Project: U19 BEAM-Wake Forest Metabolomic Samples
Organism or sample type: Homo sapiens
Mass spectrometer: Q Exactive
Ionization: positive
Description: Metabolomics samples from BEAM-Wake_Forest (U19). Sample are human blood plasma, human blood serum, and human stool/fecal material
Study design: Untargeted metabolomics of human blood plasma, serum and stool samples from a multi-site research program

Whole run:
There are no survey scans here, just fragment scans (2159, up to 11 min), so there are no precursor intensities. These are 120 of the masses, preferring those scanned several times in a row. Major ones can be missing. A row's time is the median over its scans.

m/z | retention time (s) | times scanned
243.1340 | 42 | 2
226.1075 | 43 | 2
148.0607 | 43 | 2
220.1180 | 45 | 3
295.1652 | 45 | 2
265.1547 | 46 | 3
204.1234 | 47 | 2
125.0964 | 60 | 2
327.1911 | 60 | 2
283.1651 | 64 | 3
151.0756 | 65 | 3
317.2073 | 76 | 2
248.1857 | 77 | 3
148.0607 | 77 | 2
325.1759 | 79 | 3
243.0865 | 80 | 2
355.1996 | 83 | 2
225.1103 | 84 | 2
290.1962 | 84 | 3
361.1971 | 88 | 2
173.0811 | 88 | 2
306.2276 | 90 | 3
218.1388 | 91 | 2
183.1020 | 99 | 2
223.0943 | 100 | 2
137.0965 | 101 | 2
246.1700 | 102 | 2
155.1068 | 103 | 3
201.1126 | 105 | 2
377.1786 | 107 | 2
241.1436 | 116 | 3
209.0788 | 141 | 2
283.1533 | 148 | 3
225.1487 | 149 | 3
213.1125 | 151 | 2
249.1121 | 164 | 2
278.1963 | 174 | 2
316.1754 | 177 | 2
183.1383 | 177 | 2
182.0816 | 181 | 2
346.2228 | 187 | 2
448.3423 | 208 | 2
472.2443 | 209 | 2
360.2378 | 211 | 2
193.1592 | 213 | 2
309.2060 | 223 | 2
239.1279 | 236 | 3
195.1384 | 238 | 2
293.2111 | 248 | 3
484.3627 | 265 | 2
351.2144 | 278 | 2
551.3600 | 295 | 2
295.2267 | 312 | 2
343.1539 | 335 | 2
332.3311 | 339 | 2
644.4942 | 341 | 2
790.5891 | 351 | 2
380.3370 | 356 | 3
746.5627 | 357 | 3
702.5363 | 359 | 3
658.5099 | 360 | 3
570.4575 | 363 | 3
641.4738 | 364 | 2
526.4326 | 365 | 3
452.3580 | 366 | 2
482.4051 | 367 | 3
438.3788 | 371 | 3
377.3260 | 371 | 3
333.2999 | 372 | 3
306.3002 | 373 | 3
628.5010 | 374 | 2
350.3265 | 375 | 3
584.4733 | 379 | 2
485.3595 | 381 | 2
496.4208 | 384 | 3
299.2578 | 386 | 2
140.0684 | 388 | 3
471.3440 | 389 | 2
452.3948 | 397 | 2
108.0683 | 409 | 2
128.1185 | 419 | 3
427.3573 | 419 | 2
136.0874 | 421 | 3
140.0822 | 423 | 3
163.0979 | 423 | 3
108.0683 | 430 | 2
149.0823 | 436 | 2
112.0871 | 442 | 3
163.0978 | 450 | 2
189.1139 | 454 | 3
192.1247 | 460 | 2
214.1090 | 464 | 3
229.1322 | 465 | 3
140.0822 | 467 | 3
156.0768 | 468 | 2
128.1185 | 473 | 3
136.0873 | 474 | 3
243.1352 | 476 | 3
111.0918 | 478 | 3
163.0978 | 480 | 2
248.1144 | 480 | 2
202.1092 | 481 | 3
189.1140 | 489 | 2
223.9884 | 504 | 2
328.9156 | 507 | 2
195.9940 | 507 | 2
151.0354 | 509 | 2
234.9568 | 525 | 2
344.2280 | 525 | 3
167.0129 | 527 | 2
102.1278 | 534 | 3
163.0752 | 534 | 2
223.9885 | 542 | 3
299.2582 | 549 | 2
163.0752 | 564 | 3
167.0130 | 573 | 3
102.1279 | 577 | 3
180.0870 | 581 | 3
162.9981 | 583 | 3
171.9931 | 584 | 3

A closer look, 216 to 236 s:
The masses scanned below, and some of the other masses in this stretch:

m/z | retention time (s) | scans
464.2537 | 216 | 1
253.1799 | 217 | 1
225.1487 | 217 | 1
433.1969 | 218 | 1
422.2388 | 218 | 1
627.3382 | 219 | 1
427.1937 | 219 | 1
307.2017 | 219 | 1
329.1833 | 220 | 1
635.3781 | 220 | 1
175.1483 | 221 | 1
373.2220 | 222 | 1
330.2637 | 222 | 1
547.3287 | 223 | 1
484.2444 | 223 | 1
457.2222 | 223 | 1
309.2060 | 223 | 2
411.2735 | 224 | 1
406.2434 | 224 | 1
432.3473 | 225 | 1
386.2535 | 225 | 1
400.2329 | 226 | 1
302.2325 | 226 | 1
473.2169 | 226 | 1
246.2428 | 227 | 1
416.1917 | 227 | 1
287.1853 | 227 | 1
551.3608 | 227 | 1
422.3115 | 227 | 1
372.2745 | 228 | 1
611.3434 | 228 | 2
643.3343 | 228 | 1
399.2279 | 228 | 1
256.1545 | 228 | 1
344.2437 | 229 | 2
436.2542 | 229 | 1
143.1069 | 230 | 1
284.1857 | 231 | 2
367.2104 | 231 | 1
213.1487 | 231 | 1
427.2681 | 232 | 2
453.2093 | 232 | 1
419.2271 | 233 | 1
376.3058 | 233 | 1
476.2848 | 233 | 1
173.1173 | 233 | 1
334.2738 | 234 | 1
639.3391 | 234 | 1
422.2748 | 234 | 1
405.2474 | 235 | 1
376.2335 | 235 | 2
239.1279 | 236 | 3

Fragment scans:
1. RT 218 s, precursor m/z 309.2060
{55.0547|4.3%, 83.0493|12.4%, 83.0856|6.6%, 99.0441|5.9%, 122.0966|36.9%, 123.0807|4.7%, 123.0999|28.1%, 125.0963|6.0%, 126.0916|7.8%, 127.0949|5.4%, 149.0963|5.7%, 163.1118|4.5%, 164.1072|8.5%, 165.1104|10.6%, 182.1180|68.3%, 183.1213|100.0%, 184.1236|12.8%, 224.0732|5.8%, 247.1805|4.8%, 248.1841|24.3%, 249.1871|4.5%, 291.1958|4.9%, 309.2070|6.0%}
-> Composition C18H29O4+; not identified further. A better scan would help confirm this. Some main peaks are unassigned, so the spectrum may be mixed.

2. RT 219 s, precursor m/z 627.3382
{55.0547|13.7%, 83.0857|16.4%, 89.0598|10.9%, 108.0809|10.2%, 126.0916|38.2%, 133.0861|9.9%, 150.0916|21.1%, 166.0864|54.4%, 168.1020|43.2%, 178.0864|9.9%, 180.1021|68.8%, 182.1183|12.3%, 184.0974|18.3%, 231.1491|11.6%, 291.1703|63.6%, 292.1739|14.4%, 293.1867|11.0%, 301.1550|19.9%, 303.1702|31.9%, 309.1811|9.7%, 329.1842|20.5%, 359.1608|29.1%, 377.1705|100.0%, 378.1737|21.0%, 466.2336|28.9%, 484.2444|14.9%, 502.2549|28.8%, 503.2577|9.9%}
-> C33H47N4O8+; most likely C33H46N4O8 as [M+H]+. No structure assigned. Class: Tetrapyrroles and derivatives.
Peak assignments: 55.0547 = C4H7+; 83.0857 = C6H11+; 108.0809 = C7H10N+; 126.0916 = C7H12NO+; 150.0916 = C9H12NO+; 166.0864 = C9H12NO2+; 168.1020 = C9H14NO2+; 178.0864 = C10H12NO2+; 180.1021 = C10H14NO2+; 182.1183 = C10H16NO2+; 184.0974 = C9H14NO3+; 231.1491 = C14H19N2O+; 291.1703 = C16H23N2O3+; 293.1867 = C16H25N2O3+; 301.1550 = C17H21N2O3+; 303.1702 = C17H23N2O3+; 309.1811 = C16H25N2O4+; 329.1842 = C16H27NO6+•; 359.1608 = C19H23N2O5+; 377.1705 = C19H25N2O6+; 466.2336 = C26H32N3O5+; 484.2444 = C26H34N3O6+; 502.2549 = C26H36N3O7+

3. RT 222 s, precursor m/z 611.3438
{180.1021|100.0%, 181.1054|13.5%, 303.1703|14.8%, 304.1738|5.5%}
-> Ion formula probably C33H47N4O7+. Class: Tetrapyrroles and derivatives.
Peak assignments: 180.1021 = C10H14NO2+; 303.1703 = C17H23N2O3+

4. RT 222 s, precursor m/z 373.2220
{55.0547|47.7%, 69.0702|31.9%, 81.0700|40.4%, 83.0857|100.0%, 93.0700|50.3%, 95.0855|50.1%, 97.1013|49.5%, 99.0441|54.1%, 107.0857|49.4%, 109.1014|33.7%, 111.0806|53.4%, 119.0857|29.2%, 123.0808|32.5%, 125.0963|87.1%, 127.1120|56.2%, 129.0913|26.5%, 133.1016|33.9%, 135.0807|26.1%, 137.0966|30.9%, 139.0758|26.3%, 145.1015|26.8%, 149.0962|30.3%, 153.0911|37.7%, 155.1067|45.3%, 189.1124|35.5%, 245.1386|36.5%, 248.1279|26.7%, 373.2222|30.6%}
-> Ion formula probably C19H33O7+. A better scan would help confirm this.
Peak assignments: 55.0547 = C4H7+; 69.0702 = C5H9+; 81.0700 = C6H9+; 83.0857 = C6H11+; 93.0700 = C7H9+; 95.0855 = C7H11+; 97.1013 = C7H13+; 99.0441 = C5H7O2+; 107.0857 = C8H11+; 109.1014 = C8H13+; 111.0806 = C7H11O+; 119.0857 = C9H11+; 123.0808 = C8H11O+; 125.0963 = C8H13O+; 127.1120 = C8H15O+; 129.0913 = C7H13O2+; 133.1016 = C10H13+; 135.0807 = C9H11O+; 137.0966 = C9H13O+; 139.0758 = C8H11O2+; 145.1015 = C11H13+; 149.0962 = C10H13O+; 153.0911 = C9H13O2+; 155.1067 = C9H15O2+; 189.1124 = C9H17O4+; 245.1386 = C12H21O5+; 373.2222 = precursor

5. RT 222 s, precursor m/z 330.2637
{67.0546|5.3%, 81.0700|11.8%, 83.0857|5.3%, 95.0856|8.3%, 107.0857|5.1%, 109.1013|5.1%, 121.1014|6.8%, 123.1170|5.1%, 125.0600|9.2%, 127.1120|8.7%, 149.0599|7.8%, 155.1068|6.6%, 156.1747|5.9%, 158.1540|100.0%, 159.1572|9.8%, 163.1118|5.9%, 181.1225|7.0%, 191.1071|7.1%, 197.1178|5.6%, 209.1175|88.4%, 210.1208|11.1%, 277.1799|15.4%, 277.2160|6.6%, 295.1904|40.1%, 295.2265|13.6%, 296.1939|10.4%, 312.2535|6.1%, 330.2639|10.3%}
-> C18H36NO4+; most likely C18H35NO4 as [M+H]+. No structure assigned. Some main peaks are unassigned, so the spectrum may be mixed.

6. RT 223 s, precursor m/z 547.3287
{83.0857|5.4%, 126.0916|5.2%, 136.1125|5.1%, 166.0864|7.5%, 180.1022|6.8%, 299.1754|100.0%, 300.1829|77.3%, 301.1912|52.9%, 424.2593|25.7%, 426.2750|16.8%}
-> C32H43N4O4+; most likely C32H42N4O4 as [M+H]+. No structure assigned.
Peak assignments: 83.0857 = C6H11+; 126.0916 = C7H12NO+; 136.1125 = C9H14N+; 166.0864 = C9H12NO2+; 180.1022 = C10H14NO2+; 299.1754 = C18H23N2O2+; 300.1829 = C18H24N2O2+•; 301.1912 = C18H25N2O2+; 424.2593 = C25H34N3O3+; 426.2750 = C25H36N3O3+

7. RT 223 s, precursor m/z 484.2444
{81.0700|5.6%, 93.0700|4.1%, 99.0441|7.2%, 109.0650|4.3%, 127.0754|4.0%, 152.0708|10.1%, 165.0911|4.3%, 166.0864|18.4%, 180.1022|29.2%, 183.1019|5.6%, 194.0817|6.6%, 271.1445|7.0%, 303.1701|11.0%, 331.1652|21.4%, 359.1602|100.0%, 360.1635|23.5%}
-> C26H34N3O6+; most likely C26H33N3O6 as [M+H]+. No structure assigned. Class: Tetrapyrroles and derivatives.
Peak assignments: 81.0700 = C6H9+; 93.0700 = C7H9+; 99.0441 = C5H7O2+; 109.0650 = C7H9O+; 127.0754 = C7H11O2+; 152.0708 = C8H10NO2+; 165.0911 = C10H13O2+; 166.0864 = C9H12NO2+; 180.1022 = C10H14NO2+; 183.1019 = C10H15O3+; 194.0817 = C10H12NO3+; 271.1445 = C16H19N2O2+; 303.1701 = C17H23N2O3+; 331.1652 = C18H23N2O4+; 359.1602 = C19H23N2O5+

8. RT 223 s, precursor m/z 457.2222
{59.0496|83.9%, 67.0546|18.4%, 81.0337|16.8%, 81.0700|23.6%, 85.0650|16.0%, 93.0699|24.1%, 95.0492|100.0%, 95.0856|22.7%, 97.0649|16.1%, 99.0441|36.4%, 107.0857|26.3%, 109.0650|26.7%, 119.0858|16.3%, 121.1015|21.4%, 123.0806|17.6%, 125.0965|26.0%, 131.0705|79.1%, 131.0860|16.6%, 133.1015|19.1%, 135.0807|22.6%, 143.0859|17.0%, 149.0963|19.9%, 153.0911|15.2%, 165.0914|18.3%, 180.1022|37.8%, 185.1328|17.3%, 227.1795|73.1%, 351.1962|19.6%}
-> Composition C26H33O7+; not identified further.
Peak assignments: 59.0496 = C3H7O+; 67.0546 = C5H7+; 81.0337 = C5H5O+; 81.0700 = C6H9+; 85.0650 = C5H9O+; 93.0699 = C7H9+; 95.0492 = C6H7O+; 95.0856 = C7H11+; 97.0649 = C6H9O+; 99.0441 = C5H7O2+; 107.0857 = C8H11+; 109.0650 = C7H9O+; 119.0858 = C9H11+; 121.1015 = C9H13+; 123.0806 = C8H11O+; 125.0965 = C8H13O+; 131.0705 = C6H11O3+; 131.0860 = C10H11+; 133.1015 = C10H13+; 135.0807 = C9H11O+; 143.0859 = C11H11+; 149.0963 = C10H13O+; 153.0911 = C9H13O2+; 165.0914 = C10H13O2+; 185.1328 = C14H17+; 227.1795 = C17H23+; 351.1962 = C23H27O3+

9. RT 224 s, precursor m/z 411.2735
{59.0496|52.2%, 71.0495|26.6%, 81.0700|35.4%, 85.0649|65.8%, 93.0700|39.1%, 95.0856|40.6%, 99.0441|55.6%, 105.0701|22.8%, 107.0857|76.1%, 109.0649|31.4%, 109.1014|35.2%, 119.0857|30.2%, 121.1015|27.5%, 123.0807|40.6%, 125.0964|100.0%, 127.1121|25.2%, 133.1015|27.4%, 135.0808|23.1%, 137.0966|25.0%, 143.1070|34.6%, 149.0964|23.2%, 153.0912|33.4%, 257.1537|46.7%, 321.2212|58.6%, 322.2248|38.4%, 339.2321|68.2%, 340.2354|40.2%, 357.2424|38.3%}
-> C23H39O6+; most likely C23H38O6 as [M+H]+. No structure assigned.
Peak assignments: 59.0496 = C3H7O+; 71.0495 = C4H7O+; 81.0700 = C6H9+; 85.0649 = C5H9O+; 93.0700 = C7H9+; 95.0856 = C7H11+; 99.0441 = C5H7O2+; 105.0701 = C8H9+; 107.0857 = C8H11+; 109.0649 = C7H9O+; 109.1014 = C8H13+; 119.0857 = C9H11+; 121.1015 = C9H13+; 123.0807 = C8H11O+; 125.0964 = C8H13O+; 127.1121 = C8H15O+; 133.1015 = C10H13+; 135.0808 = C9H11O+; 137.0966 = C9H13O+; 143.1070 = C8H15O2+; 149.0964 = C10H13O+; 153.0912 = C9H13O2+; 321.2212 = C23H29O+; 339.2321 = C23H31O2+; 357.2424 = C23H33O3+ loss of 3 H2O

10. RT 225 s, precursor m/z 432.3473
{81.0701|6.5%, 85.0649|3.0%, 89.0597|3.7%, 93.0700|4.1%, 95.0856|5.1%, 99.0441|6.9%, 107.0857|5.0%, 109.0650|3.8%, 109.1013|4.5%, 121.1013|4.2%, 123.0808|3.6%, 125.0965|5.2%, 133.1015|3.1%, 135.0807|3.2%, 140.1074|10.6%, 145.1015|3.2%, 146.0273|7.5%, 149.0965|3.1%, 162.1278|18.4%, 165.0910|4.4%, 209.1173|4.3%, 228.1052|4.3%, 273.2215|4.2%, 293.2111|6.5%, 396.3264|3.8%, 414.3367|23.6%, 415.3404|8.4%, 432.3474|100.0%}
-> C27H46NO3+; most likely C27H45NO3 as [M+H]+. No structure assigned.
Peak assignments: 81.0701 = C6H9+; 85.0649 = C5H9O+; 93.0700 = C7H9+; 95.0856 = C7H11+; 99.0441 = C5H7O2+; 107.0857 = C8H11+; 109.0650 = C7H9O+; 109.1013 = C8H13+; 121.1013 = C9H13+; 123.0808 = C8H11O+; 125.0965 = C8H13O+; 133.1015 = C10H13+; 135.0807 = C9H11O+; 140.1074 = C8H14NO+; 145.1015 = C11H13+; 149.0965 = C10H13O+; 162.1278 = C11H16N+; 165.0910 = C10H13O2+; 209.1173 = C12H17O3+; 273.2215 = C19H29O+; 293.2111 = C18H29O3+; 396.3264 = C27H42NO+ loss of 2 H2O; 414.3367 = C27H44NO2+ loss of H2O; 432.3474 = precursor
Candidates for C27H45NO3 [M+H]+, with the chance of each: CC1CNC2C(C)C3C(CC4C5CCC6CC(O)CCC6(C)C5CCC43C)OC2(O)C1 (0.08); CC1CNC2(CC1O)OC1CC3C4CCC5CC(O)CCC5(C)C4CCC3(C)C1C2C (0.05); CC1CCC2C(C)C3CCC4(O)C(CC5C4CC(O)C4CC(O)CCC45C)C3CN2C1 (0.03); not listed (0.84)

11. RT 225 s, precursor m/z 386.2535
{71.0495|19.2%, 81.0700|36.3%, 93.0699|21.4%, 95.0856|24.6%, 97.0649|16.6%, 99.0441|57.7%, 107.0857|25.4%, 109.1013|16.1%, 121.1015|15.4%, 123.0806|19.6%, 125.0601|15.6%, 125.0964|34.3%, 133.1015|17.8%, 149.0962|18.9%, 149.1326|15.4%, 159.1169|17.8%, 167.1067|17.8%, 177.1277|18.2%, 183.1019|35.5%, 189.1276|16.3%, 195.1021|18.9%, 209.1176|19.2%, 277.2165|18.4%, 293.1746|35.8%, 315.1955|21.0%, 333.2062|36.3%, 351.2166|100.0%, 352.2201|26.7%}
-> Ion formula probably C20H36NO6+.
Peak assignments: 71.0495 = C4H7O+; 81.0700 = C6H9+; 93.0699 = C7H9+; 95.0856 = C7H11+; 97.0649 = C6H9O+; 99.0441 = C5H7O2+; 107.0857 = C8H11+; 109.1013 = C8H13+; 121.1015 = C9H13+; 123.0806 = C8H11O+; 125.0601 = C7H9O2+; 125.0964 = C8H13O+; 133.1015 = C10H13+; 149.0962 = C10H13O+; 149.1326 = C11H17+; 159.1169 = C12H15+; 167.1067 = C10H15O2+; 177.1277 = C12H17O+; 183.1019 = C10H15O3+; 189.1276 = C13H17O+; 195.1021 = C11H15O3+; 209.1176 = C12H17O3+; 277.2165 = C18H29O2+; 293.1746 = C17H25O4+; 315.1955 = C20H27O3+; 333.2062 = C20H29O4+ loss of 2 H2O + NH3; 351.2166 = C20H31O5+ loss of H2O + NH3

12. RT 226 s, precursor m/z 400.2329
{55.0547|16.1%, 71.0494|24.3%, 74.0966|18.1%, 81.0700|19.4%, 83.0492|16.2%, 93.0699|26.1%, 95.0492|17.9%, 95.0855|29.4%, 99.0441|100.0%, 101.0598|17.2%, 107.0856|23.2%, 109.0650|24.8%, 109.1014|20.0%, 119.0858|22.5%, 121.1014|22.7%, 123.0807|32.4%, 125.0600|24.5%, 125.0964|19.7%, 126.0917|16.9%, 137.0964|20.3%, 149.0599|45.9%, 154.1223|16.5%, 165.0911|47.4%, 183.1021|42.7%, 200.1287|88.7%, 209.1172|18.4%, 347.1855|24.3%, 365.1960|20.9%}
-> Composition C20H34NO7+; not identified further.
Peak assignments: 55.0547 = C4H7+; 71.0494 = C4H7O+; 81.0700 = C6H9+; 83.0492 = C5H7O+; 93.0699 = C7H9+; 95.0492 = C6H7O+; 95.0855 = C7H11+; 99.0441 = C5H7O2+; 101.0598 = C5H9O2+; 107.0856 = C8H11+; 109.0650 = C7H9O+; 109.1014 = C8H13+; 119.0858 = C9H11+; 121.1014 = C9H13+; 123.0807 = C8H11O+; 125.0600 = C7H9O2+; 125.0964 = C8H13O+; 137.0964 = C9H13O+; 149.0599 = C9H9O2+; 154.1223 = C9H16NO+; 165.0911 = C10H13O2+; 183.1021 = C10H15O3+; 200.1287 = C10H18NO3+; 209.1172 = C12H17O3+; 347.1855 = C20H27O5+ loss of 2 H2O + NH3; 365.1960 = C20H29O6+ loss of H2O + NH3

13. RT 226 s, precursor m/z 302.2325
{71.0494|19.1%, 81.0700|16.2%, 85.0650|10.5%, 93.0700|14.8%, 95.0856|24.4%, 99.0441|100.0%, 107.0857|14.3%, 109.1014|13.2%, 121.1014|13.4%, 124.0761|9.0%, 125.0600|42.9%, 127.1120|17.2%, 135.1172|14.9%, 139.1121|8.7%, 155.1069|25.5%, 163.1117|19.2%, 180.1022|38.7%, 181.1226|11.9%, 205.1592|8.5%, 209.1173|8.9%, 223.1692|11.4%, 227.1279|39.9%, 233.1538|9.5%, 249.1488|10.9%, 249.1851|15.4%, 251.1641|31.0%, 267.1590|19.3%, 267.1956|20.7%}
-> C16H32NO4+; most likely C16H28O4 as [M+NH4]+. No structure assigned.
Peak assignments: 71.0494 = C4H7O+; 81.0700 = C6H9+; 85.0650 = C5H9O+; 93.0700 = C7H9+; 95.0856 = C7H11+; 99.0441 = C5H7O2+; 107.0857 = C8H11+; 109.1014 = C8H13+; 121.1014 = C9H13+; 125.0600 = C7H9O2+; 127.1120 = C8H15O+; 135.1172 = C10H15+; 139.1121 = C9H15O+; 155.1069 = C9H15O2+; 163.1117 = C11H15O+; 205.1592 = C14H21O+; 223.1692 = C14H23O2+; 249.1851 = C16H25O2+ loss of 2 H2O + NH3; 267.1956 = C16H27O3+ loss of H2O + NH3

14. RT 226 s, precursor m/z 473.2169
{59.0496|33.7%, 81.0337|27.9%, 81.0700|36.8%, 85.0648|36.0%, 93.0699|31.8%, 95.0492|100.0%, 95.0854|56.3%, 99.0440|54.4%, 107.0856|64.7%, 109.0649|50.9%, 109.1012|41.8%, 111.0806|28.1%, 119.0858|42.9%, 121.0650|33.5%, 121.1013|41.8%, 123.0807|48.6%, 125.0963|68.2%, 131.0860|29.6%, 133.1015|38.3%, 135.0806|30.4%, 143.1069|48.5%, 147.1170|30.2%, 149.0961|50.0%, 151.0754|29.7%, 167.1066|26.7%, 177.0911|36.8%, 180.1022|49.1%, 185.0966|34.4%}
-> Composition C26H33O8+; not identified further.
Peak assignments: 59.0496 = C3H7O+; 81.0337 = C5H5O+; 81.0700 = C6H9+; 85.0648 = C5H9O+; 93.0699 = C7H9+; 95.0492 = C6H7O+; 95.0854 = C7H11+; 99.0440 = C5H7O2+; 107.0856 = C8H11+; 109.0649 = C7H9O+; 109.1012 = C8H13+; 111.0806 = C7H11O+; 119.0858 = C9H11+; 121.0650 = C8H9O+; 121.1013 = C9H13+; 123.0807 = C8H11O+; 125.0963 = C8H13O+; 131.0860 = C10H11+; 133.1015 = C10H13+; 135.0806 = C9H11O+; 143.1069 = C8H15O2+; 147.1170 = C11H15+; 149.0961 = C10H13O+; 151.0754 = C9H11O2+; 167.1066 = C10H15O2+; 177.0911 = C11H13O2+; 185.0966 = C13H13O+

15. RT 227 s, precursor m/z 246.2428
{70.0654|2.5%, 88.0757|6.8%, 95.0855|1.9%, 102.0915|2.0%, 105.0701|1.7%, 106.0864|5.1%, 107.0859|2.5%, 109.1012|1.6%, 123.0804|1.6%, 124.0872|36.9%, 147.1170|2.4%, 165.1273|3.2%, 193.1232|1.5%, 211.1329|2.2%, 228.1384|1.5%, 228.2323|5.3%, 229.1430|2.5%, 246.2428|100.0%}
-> Composition C14H32NO2+; not identified further.

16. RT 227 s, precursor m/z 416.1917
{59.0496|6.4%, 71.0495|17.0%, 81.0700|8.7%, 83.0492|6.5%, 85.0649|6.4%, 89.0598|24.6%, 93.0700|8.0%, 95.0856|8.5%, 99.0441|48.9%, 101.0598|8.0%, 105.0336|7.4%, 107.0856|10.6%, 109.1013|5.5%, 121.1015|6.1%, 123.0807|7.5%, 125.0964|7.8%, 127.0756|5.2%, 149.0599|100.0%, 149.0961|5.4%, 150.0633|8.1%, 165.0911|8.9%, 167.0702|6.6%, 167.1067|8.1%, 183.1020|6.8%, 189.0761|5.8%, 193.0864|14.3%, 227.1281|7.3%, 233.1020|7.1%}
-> C19H30NO9+; most likely C19H26O9 as [M+NH4]+. No structure assigned.
Peak assignments: 59.0496 = C3H7O+; 71.0495 = C4H7O+; 81.0700 = C6H9+; 83.0492 = C5H7O+; 85.0649 = C5H9O+; 89.0598 = C4H9O2+; 93.0700 = C7H9+; 95.0856 = C7H11+; 99.0441 = C5H7O2+; 101.0598 = C5H9O2+; 105.0336 = C7H5O+; 107.0856 = C8H11+; 109.1013 = C8H13+; 121.1015 = C9H13+; 123.0807 = C8H11O+; 125.0964 = C8H13O+; 127.0756 = C7H11O2+; 149.0599 = C9H9O2+; 149.0961 = C10H13O+; 165.0911 = C10H13O2+; 167.0702 = C9H11O3+; 167.1067 = C10H15O2+; 183.1020 = C10H15O3+; 189.0761 = C8H13O5+; 193.0864 = C11H13O3+; 227.1281 = C12H19O4+; 233.1020 = C10H17O6+

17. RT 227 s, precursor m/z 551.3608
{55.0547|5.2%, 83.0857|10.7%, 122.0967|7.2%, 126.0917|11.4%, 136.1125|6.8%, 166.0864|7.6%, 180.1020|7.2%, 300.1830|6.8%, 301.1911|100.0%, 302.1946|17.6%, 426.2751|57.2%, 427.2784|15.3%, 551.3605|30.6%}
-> Ion formula probably C32H47N4O4+.
Peak assignments: 55.0547 = C4H7+; 83.0857 = C6H11+; 122.0967 = C8H12N+; 126.0917 = C7H12NO+; 136.1125 = C9H14N+; 166.0864 = C9H12NO2+; 180.1020 = C10H14NO2+; 301.1911 = C18H25N2O2+; 426.2751 = C25H36N3O3+; 551.3605 = precursor

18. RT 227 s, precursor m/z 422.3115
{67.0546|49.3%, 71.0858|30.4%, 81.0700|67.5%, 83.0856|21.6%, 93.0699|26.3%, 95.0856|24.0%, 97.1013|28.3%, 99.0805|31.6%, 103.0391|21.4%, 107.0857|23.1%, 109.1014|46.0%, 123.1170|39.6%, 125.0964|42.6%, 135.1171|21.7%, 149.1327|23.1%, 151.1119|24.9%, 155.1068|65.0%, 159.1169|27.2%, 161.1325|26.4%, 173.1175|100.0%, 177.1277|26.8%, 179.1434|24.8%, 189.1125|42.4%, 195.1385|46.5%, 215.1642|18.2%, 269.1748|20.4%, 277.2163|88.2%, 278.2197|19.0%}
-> Likely the lipid MG 18:1;O3 (C21H40O7, [M+NH4]+).
Peak assignments: 67.0546 = C5H7+; 71.0858 = C5H11+; 81.0700 = C6H9+; 83.0856 = C6H11+; 93.0699 = C7H9+; 95.0856 = C7H11+; 97.1013 = C7H13+; 99.0805 = C6H11O+; 103.0391 = C4H7O3+; 107.0857 = C8H11+; 109.1014 = C8H13+; 123.1170 = C9H15+; 125.0964 = C8H13O+; 135.1171 = C10H15+; 149.1327 = C11H17+; 151.1119 = C10H15O+; 155.1068 = C9H15O2+; 159.1169 = C12H15+; 161.1325 = C12H17+; 173.1175 = C9H17O3+; 177.1277 = C12H17O+; 179.1434 = C12H19O+; 189.1125 = C9H17O4+; 195.1385 = C12H19O2+; 215.1642 = C12H23O3+; 277.2163 = C18H29O2+

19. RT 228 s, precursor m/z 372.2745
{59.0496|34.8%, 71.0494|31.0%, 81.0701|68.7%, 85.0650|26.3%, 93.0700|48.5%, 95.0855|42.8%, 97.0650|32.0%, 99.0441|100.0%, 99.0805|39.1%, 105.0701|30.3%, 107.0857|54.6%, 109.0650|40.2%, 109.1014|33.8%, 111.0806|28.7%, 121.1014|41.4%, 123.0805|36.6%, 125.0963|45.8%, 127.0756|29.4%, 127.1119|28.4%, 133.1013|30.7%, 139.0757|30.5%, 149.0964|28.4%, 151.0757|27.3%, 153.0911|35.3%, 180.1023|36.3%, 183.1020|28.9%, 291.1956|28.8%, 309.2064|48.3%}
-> Composition C20H38NO5+; not identified further.
Peak assignments: 59.0496 = C3H7O+; 71.0494 = C4H7O+; 81.0701 = C6H9+; 85.0650 = C5H9O+; 93.0700 = C7H9+; 95.0855 = C7H11+; 97.0650 = C6H9O+; 99.0441 = C5H7O2+; 99.0805 = C6H11O+; 105.0701 = C8H9+; 107.0857 = C8H11+; 109.0650 = C7H9O+; 109.1014 = C8H13+; 111.0806 = C7H11O+; 121.1014 = C9H13+; 123.0805 = C8H11O+; 125.0963 = C8H13O+; 127.0756 = C7H11O2+; 127.1119 = C8H15O+; 133.1013 = C10H13+; 139.0757 = C8H11O2+; 149.0964 = C10H13O+; 151.0757 = C9H11O2+; 153.0911 = C9H13O2+; 180.1023 = C10H14NO2+; 183.1020 = C10H15O3+; 291.1956 = C18H27O3+; 309.2064 = C18H29O4+

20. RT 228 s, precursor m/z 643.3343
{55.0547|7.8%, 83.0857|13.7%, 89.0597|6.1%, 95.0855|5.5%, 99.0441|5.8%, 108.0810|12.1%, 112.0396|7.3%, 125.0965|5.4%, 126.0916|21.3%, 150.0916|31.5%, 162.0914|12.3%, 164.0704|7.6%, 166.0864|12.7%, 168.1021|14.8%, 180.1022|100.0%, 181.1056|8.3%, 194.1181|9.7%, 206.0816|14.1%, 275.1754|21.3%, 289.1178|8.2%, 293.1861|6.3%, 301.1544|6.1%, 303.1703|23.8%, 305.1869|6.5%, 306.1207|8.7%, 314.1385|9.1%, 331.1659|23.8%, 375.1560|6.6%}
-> Small ions: 150.0916 C9H12NO+, 126.0916 C7H12NO+, 125.0965 C8H13O+, 112.0396 C5H6NO2+, 108.0810 C7H10N+, 99.0441 C5H7O2+, 95.0855 C7H11+, 89.0597 C4H9O2+, 83.0857 C6H11+, 55.0547 C4H7+. Candidate ion formulas, none certain: C33H47N4O9+ 0.13. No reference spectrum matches.

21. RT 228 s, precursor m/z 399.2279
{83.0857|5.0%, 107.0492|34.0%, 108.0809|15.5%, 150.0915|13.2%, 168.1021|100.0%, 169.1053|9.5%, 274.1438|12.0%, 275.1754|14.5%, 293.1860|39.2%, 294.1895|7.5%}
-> C23H31N2O4+; most likely C23H30N2O4 as [M+H]+. No structure assigned.
Peak assignments: 83.0857 = C6H11+; 107.0492 = C7H7O+; 108.0809 = C7H10N+; 150.0915 = C9H12NO+; 168.1021 = C9H14NO2+; 274.1438 = C16H20NO3+; 275.1754 = C16H23N2O2+; 293.1860 = C16H25N2O3+

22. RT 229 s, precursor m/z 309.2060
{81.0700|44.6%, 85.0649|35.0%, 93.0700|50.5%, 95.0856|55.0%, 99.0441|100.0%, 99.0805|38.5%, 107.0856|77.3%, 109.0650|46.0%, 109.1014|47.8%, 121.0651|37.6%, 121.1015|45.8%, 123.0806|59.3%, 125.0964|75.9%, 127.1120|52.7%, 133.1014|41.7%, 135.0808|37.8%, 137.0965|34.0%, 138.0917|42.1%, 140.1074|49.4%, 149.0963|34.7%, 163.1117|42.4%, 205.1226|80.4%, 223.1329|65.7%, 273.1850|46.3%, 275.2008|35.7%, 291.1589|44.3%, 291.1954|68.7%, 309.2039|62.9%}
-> Neutral losses: H2O to 291.1954, 2 H2O to 273.1850. Small ions: 163.1117 C11H15O+, 149.0963 C10H13O+, 137.0965 C9H13O+, 135.0808 C9H11O+, 133.1014 C10H13+, 127.1120 C8H15O+, 125.0964 C8H13O+, 123.0806 C8H11O+, 121.1015 C9H13+, 121.0651 C8H9O+, 109.1014 C8H13+, 109.0650 C7H9O+, 107.0856 C8H11+, 99.0805 C6H11O+, 99.0441 C5H7O2+, 95.0856 C7H11+, 93.0700 C7H9+, 85.0649 C5H9O+, 81.0700 C6H9+. No formula scored well. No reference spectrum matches.

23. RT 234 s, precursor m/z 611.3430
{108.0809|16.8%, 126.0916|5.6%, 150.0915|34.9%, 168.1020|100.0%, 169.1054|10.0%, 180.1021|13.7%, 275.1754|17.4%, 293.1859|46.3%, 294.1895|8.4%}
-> Ion formula probably C33H47N4O7+. Class: Tetrapyrroles and derivatives.
Peak assignments: 108.0809 = C7H10N+; 126.0916 = C7H12NO+; 150.0915 = C9H12NO+; 168.1020 = C9H14NO2+; 180.1021 = C10H14NO2+; 275.1754 = C16H23N2O2+; 293.1859 = C16H25N2O3+

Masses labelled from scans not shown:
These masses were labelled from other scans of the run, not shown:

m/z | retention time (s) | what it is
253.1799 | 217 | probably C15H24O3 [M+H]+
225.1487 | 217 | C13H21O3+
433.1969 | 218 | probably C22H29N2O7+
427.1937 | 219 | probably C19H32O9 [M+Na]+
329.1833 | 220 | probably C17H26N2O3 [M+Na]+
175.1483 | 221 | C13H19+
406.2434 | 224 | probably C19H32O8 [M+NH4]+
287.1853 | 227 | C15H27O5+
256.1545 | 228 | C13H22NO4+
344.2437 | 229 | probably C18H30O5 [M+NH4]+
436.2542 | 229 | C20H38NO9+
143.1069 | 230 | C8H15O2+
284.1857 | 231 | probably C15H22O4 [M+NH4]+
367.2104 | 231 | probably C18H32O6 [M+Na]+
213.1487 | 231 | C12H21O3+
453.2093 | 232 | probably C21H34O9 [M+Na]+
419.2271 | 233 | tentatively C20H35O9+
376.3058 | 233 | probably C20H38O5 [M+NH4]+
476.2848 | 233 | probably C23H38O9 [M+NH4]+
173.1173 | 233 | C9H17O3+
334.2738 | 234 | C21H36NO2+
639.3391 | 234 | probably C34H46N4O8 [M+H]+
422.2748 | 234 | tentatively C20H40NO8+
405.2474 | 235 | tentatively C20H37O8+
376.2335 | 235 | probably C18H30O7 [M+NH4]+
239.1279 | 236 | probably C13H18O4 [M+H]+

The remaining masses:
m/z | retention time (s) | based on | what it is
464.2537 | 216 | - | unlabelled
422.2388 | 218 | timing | probably [M+NH4]+ of the molecule that gives 427.1937 (C19H32O9)
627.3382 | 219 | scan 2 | probably C33H46N4O8 [M+H]+
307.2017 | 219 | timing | probably [M+H]+ of the molecule that gives 329.1833 (C17H26N2O3)
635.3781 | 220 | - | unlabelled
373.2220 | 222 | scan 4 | tentatively C19H33O7+
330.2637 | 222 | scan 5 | probably C18H35NO4 [M+H]+ (the spectrum may be mixed)
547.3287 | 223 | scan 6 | probably C32H42N4O4 [M+H]+
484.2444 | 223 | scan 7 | probably C26H33N3O6 [M+H]+
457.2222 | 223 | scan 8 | C26H33O7+
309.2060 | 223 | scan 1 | probably C18H29O4+ (the spectrum may be mixed)
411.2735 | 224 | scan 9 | probably C23H38O6 [M+H]+
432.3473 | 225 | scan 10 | probably C27H45NO3 [M+H]+
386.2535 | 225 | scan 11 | tentatively C20H36NO6+
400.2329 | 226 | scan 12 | C20H34NO7+
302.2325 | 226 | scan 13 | probably C16H28O4 [M+NH4]+
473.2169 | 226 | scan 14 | C26H33O8+
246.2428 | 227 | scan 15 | probably C14H32NO2+
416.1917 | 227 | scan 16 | probably C19H26O9 [M+NH4]+
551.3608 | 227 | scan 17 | tentatively C32H47N4O4+
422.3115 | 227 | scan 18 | likely MG 18:1;O3, C21H40O7 [M+NH4]+
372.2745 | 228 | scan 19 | C20H38NO5+
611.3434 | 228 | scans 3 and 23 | tentatively C33H47N4O7+
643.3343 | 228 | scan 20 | unlabelled
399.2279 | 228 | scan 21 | probably C23H30N2O4 [M+H]+
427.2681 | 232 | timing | probably [M+Na]+ of the molecule that gives 422.3115 (likely MG 18:1;O3)

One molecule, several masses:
- At 219 s, 2 masses probably come from one molecule, C19H32O9: 427.1937 [M+Na]+ and 422.2388 [M+NH4]+.
- At 220 s, 2 masses probably come from one molecule, C17H26N2O3: 329.1833 [M+Na]+ and 307.2017 [M+H]+.
- At 227 s, 2 masses probably come from one molecule, likely MG 18:1;O3 (C21H40O7): 422.3115 [M+NH4]+ and 427.2681 [M+Na]+.